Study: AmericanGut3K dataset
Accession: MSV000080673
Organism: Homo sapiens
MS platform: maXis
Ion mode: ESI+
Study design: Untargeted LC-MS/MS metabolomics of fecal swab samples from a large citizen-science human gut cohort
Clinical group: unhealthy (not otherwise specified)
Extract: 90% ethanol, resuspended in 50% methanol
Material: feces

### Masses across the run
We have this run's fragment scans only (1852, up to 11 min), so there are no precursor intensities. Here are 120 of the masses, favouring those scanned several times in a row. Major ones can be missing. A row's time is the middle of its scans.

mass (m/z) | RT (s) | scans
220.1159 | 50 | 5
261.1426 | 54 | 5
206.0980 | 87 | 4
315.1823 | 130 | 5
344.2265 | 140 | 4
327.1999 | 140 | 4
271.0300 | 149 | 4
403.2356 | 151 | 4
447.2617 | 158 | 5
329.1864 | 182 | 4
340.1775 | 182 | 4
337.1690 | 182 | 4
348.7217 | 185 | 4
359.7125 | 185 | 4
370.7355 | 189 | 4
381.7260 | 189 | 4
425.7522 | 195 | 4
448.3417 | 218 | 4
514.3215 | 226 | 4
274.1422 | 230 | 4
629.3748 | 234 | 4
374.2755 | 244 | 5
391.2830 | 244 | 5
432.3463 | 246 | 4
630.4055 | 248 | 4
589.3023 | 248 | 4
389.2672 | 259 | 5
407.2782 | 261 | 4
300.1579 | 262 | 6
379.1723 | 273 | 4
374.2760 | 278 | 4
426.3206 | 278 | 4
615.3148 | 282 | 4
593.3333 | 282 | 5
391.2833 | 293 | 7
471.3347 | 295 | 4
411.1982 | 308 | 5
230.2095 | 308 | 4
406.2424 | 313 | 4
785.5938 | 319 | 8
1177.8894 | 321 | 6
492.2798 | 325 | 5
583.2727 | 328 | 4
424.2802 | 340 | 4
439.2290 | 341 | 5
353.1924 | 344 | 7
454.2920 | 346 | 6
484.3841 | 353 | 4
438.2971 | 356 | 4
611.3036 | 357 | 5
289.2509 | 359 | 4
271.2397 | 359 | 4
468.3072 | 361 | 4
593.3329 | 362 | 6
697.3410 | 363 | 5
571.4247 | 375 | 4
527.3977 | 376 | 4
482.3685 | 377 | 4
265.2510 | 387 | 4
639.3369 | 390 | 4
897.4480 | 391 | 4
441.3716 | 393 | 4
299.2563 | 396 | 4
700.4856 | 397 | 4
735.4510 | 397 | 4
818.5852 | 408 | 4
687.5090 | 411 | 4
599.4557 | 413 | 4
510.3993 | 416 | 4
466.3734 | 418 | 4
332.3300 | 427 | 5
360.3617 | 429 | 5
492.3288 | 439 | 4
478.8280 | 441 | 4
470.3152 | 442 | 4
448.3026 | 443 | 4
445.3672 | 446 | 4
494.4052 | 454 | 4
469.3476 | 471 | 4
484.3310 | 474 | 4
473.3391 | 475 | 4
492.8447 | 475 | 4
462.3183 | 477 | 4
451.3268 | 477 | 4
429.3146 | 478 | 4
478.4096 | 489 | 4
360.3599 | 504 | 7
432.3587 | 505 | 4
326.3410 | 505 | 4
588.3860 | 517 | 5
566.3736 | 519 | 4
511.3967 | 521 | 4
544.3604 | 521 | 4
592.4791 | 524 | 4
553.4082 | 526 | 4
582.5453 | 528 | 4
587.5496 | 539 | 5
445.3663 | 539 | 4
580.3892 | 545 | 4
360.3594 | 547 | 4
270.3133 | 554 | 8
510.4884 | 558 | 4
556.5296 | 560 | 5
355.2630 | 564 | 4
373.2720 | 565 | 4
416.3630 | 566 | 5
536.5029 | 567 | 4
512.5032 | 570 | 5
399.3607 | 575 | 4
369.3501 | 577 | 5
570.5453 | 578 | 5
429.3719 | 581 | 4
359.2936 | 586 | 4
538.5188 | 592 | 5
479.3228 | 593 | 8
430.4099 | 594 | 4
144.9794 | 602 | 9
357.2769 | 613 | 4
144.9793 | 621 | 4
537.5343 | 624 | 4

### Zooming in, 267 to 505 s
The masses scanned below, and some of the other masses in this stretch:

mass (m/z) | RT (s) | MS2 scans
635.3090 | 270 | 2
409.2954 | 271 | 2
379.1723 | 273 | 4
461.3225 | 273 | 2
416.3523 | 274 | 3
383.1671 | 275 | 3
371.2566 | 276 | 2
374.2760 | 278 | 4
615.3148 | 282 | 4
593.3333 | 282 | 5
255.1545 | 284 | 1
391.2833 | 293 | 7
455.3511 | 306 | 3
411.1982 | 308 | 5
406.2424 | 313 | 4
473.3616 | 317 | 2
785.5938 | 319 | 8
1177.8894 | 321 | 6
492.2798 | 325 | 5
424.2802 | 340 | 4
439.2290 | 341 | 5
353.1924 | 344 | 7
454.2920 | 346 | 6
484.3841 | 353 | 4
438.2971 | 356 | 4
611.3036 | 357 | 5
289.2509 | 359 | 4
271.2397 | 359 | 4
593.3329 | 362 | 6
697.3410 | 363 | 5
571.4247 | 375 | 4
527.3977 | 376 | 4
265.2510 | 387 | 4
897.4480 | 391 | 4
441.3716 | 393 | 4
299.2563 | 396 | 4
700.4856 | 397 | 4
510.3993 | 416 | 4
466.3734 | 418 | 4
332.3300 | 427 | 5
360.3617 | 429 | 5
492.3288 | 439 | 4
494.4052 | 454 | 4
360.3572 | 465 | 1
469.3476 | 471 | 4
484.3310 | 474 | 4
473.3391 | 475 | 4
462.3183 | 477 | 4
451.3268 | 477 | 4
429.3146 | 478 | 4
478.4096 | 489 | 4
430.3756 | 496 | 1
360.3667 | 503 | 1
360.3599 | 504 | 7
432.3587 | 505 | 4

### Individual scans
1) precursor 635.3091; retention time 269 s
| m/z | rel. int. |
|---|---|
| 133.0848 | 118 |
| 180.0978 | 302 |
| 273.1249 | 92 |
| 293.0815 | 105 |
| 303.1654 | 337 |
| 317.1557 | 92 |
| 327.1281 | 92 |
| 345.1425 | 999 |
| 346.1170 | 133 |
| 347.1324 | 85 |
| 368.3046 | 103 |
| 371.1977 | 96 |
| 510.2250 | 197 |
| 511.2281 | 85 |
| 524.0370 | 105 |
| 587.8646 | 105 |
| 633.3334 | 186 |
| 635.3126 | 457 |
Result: C34H43N4O8+; most likely C34H42N4O8 as [M+H]+. No structure assigned. A better scan would help confirm this.

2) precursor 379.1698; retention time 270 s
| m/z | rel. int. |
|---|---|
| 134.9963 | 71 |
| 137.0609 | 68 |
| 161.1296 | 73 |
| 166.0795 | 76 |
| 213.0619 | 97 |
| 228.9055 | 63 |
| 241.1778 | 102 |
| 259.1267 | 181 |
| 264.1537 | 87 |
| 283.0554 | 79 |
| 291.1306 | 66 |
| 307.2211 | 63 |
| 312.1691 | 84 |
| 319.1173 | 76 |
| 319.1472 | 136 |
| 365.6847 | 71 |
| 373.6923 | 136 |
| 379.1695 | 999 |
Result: Mass differences fit C2H4O2 to 319.1472. Best ion formula, uncertain: C18H28NaO7+. A better scan would help confirm this.

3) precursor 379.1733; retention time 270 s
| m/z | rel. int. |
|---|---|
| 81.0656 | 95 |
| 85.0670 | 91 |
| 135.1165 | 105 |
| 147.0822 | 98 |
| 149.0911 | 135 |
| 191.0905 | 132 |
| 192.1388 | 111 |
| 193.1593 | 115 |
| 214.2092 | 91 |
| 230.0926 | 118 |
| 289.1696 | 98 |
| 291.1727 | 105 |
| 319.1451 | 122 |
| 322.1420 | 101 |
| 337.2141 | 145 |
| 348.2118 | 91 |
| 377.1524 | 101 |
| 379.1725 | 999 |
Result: Best ion formula, uncertain: C18H28NaO7+. A better scan would help confirm this.

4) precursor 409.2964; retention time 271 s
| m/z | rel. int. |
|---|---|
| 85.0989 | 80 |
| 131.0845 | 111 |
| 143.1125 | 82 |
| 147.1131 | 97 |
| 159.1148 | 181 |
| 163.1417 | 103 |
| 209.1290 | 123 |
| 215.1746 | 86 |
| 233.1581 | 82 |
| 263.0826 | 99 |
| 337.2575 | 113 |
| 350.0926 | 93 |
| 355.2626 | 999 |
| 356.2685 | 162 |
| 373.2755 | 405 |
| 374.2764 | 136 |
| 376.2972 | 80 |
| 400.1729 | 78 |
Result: Mass differences fit 2 H2O to 373.2755, 3 H2O to 355.2626. The ion is C24H41O5+.

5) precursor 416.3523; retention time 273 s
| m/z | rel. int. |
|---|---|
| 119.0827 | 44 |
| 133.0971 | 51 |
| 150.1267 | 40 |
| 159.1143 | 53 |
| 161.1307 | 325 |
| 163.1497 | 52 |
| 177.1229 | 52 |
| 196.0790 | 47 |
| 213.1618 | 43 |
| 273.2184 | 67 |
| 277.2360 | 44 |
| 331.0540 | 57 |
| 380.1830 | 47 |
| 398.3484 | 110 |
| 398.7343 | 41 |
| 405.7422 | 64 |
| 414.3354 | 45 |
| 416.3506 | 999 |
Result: Best ion formula, uncertain: C27H46NO2+. A better scan would help confirm this.

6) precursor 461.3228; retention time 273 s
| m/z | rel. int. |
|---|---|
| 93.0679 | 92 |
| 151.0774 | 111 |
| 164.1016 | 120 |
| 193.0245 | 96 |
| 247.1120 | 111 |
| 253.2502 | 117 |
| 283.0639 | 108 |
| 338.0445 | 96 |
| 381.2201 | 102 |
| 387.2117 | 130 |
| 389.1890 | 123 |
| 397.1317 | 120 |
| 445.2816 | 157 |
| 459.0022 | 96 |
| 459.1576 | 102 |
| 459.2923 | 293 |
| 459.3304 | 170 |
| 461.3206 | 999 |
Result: Best ion formula, uncertain: C26H46NaO5+. This ion alone may not settle the call.

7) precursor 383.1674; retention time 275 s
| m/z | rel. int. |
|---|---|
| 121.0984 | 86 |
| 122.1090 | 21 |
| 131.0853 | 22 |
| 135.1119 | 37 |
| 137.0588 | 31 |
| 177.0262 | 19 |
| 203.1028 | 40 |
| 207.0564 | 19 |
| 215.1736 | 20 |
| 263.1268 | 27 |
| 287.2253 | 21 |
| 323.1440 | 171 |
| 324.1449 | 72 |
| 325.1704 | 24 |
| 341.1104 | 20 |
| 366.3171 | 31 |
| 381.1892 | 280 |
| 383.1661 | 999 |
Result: Mass differences fit C6H12O6 to 203.1028. Best ion formula, uncertain: C17H28NaO8+.

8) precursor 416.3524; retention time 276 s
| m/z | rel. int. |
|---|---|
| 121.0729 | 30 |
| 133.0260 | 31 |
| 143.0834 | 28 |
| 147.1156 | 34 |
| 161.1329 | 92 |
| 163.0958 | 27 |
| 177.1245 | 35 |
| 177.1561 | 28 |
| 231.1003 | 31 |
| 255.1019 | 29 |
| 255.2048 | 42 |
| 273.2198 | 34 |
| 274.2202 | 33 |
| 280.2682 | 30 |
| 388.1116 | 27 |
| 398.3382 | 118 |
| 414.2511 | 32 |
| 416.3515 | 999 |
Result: The ion is C27H46NO2+.

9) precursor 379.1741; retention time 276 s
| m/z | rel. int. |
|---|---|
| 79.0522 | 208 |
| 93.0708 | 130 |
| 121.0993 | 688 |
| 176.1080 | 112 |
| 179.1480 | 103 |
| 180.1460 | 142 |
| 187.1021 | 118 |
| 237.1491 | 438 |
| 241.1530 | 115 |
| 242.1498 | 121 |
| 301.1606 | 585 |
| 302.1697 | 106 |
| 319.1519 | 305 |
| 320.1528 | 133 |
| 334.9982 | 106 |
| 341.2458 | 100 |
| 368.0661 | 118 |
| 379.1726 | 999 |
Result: Mass differences fit C2H4O2 to 319.1519. Best ion formula, uncertain: C20H27O7+. A better scan would help confirm this. Some main peaks are unassigned, so the spectrum may be mixed.

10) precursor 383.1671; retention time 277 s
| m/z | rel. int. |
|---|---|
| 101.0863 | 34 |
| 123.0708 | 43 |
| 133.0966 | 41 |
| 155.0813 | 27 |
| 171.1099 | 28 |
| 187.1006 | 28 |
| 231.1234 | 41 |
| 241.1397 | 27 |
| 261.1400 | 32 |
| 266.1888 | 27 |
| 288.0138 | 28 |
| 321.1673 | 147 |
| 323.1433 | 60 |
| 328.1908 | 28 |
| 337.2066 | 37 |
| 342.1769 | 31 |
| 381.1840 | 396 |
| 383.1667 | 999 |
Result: Best ion formula, uncertain: C17H28NaO8+. A better scan would help confirm this.

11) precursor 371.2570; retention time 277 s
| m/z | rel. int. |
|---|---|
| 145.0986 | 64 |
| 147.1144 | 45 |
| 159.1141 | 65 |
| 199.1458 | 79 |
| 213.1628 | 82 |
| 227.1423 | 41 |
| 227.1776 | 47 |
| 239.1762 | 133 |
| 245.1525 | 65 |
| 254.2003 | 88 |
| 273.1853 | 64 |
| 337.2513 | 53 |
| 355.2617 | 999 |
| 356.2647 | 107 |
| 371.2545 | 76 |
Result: The ion is C24H35O3+.

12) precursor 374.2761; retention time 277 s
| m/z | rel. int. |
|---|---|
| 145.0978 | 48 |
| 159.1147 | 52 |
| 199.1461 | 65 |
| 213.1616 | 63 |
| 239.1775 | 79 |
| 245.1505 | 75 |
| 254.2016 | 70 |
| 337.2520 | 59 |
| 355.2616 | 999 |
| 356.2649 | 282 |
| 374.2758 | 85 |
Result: Best ion formula, uncertain: C24H37O3+. What was isolated is the M+1 isotope of that ion.

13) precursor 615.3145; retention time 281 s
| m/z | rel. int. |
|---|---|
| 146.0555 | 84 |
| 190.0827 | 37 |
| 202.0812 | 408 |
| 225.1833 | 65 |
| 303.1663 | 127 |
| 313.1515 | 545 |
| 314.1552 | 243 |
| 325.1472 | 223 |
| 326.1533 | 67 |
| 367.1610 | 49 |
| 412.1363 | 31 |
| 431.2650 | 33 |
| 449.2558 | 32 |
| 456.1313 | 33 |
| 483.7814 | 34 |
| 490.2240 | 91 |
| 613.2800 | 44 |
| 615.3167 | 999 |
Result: [M+Na]+ of C33H44N4O6; best candidate, uncertain: Urobilinogen, CCC1=C(C)C(Cc2[nH]c(Cc3[nH]c(CC4NC(=O)C(C)=C4CC)c(C)c3CCC(=O)O)c(CCC(=O)O)c2C)NC1=O. Likely class: Tetrapyrroles and derivatives.
Structure candidates for C33H44N4O6 [M+Na]+, most likely first:
  Urobilinogen, CCC1=C(C)C(Cc2[nH]c(Cc3[nH]c(CC4NC(=O)C(C)=C4CC)c(C)c3CCC(=O)O)c(CCC(=O)O)c2C)NC1=O, p=0.51
  CCC1=C(C)C(Cc2[nH]c(Cc3[nH]c(CC4NC(=O)C(CC)=C4C)c(C)c3CCC(=O)O)c(CCC(=O)O)c2C)NC1=O, p=0.16
  something else, p=0.33

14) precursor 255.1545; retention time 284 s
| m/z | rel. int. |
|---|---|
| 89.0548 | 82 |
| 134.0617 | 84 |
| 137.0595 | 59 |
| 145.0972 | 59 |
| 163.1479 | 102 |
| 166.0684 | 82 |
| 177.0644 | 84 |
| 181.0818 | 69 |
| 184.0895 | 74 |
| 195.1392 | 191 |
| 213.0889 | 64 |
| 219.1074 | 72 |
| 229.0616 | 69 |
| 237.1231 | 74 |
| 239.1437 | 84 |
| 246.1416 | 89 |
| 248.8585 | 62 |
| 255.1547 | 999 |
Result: No formula scored well. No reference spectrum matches.

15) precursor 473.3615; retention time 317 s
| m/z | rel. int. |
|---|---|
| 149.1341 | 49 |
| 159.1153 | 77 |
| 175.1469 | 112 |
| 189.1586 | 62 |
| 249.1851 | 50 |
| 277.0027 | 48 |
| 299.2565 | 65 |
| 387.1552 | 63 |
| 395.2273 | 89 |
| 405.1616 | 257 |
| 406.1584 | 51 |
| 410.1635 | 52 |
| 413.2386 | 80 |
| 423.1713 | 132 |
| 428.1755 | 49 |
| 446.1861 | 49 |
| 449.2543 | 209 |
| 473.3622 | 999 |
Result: Best ion formula, uncertain: C30H49O4+.

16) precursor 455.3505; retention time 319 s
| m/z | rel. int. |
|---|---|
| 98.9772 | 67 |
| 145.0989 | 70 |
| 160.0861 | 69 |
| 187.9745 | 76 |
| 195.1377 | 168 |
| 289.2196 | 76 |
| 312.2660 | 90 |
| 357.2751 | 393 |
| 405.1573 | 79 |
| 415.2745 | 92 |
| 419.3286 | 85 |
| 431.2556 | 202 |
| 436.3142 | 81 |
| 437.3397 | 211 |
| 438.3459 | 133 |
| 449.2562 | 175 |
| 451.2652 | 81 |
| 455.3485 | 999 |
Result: Mass differences fit H2O to 437.3397, 2 H2O to 419.3286. Best ion formula, uncertain: C30H47O3+.

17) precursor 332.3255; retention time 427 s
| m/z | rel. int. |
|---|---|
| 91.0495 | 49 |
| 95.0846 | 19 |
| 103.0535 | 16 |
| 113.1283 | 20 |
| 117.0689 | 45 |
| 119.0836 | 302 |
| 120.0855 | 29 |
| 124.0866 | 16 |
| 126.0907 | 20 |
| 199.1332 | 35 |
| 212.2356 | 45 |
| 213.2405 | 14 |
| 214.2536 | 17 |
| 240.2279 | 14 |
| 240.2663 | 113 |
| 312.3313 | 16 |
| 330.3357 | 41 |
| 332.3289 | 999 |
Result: Small ions: 117.0689 C9H9+, 103.0535 C8H7+, 95.0846 C7H11+. No formula scored well. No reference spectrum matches.

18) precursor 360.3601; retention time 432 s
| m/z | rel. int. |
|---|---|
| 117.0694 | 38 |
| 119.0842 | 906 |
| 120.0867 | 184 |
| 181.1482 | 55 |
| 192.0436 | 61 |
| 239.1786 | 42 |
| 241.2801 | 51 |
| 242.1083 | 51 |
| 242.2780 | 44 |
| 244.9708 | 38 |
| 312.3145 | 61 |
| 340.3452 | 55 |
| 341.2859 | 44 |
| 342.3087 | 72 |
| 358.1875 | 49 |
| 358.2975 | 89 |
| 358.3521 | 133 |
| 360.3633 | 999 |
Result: Best ion formula, uncertain: C25H46N+. A better scan would help confirm this.

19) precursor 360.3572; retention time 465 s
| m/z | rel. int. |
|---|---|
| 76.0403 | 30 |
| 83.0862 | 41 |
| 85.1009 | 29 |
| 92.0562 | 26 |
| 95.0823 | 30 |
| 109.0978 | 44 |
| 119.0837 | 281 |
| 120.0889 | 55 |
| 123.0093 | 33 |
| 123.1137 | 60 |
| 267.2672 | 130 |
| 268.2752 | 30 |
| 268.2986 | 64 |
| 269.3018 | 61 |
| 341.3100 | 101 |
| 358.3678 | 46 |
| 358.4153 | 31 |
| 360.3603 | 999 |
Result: Small ions: 85.1009 C6H13+, 83.0862 C6H11+. No formula scored well. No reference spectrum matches.

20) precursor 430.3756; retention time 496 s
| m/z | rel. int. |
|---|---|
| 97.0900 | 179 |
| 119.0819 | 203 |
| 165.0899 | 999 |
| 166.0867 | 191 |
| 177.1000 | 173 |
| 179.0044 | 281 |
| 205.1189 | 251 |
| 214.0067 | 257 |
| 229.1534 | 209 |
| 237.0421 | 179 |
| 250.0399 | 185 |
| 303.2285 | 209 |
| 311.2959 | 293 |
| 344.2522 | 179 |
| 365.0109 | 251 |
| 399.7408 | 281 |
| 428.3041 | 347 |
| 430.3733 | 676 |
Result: Best ion formula, uncertain: C29H49O2+. What was isolated is the M+1 isotope of that ion.

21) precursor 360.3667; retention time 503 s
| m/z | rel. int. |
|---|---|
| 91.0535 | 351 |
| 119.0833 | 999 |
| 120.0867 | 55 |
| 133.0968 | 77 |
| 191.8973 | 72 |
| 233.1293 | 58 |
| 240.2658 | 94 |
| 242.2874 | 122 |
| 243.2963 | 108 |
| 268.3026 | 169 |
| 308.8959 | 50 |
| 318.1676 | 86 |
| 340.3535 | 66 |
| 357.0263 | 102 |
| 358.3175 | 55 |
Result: Small ions: 133.0968 C5H13N2O2+, 91.0535 C7H7+. Often a marker: 91.0535 (benzyl or tropylium); isomers are possible. No formula scored well. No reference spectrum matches.

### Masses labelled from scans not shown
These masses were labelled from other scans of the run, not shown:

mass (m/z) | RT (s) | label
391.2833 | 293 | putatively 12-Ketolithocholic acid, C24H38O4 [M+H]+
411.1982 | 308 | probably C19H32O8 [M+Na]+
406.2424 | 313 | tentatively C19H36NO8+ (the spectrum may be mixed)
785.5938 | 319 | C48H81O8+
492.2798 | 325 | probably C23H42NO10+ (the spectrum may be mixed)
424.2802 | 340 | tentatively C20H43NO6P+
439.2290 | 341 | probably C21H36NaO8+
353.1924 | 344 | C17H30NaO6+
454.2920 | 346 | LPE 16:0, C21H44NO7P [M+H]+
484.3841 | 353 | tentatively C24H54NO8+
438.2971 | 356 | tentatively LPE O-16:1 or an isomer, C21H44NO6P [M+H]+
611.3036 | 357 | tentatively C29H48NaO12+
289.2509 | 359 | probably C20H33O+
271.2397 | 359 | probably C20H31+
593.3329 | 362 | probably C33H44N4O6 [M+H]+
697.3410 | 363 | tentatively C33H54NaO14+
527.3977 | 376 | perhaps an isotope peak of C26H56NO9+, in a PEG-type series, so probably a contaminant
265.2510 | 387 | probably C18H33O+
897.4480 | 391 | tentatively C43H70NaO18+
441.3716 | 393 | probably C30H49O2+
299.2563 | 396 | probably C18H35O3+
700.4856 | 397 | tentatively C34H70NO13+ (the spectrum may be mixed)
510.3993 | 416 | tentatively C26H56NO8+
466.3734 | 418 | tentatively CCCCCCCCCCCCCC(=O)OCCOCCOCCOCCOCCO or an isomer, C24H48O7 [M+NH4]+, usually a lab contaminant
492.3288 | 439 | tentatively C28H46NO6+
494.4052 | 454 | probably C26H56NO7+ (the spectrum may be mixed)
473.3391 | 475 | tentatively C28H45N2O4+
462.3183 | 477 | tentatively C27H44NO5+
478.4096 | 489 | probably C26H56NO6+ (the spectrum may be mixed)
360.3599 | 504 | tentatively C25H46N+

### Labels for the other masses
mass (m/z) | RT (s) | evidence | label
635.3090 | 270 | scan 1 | probably C34H42N4O8 [M+H]+
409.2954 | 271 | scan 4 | probably C24H41O5+
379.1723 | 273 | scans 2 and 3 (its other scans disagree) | tentatively C18H28NaO7+
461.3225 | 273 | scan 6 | tentatively C26H46NaO5+
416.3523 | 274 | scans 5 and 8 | tentatively C27H46NO2+
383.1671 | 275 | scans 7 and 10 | tentatively C17H28NaO8+
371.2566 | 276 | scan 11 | probably C24H35O3+
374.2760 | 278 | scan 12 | perhaps an isotope peak of C24H37O3+
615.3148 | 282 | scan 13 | tentatively Urobilinogen, C33H44N4O6 [M+Na]+
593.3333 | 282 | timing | probably [M+H]+ of the molecule that gives 615.3148 (tentatively Urobilinogen)
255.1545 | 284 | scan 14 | unassigned
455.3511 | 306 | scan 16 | tentatively C30H47O3+
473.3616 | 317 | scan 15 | tentatively C30H49O4+
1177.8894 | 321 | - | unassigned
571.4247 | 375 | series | likely a PEG-type polymer or detergent, one of a series 44.026 Da apart in neutral mass
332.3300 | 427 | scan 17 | unassigned
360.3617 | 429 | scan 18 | tentatively C25H46N+
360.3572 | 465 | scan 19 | unassigned
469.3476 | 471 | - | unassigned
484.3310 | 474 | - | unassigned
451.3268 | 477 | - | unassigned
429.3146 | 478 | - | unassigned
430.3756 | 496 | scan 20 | perhaps an isotope peak of C29H49O2+
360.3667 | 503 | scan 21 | unassigned
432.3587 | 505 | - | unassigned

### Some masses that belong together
- At 282 s, 2 masses probably come from one molecule, tentatively Urobilinogen (C33H44N4O6): 615.3148 [M+Na]+ and 593.3333 [M+H]+.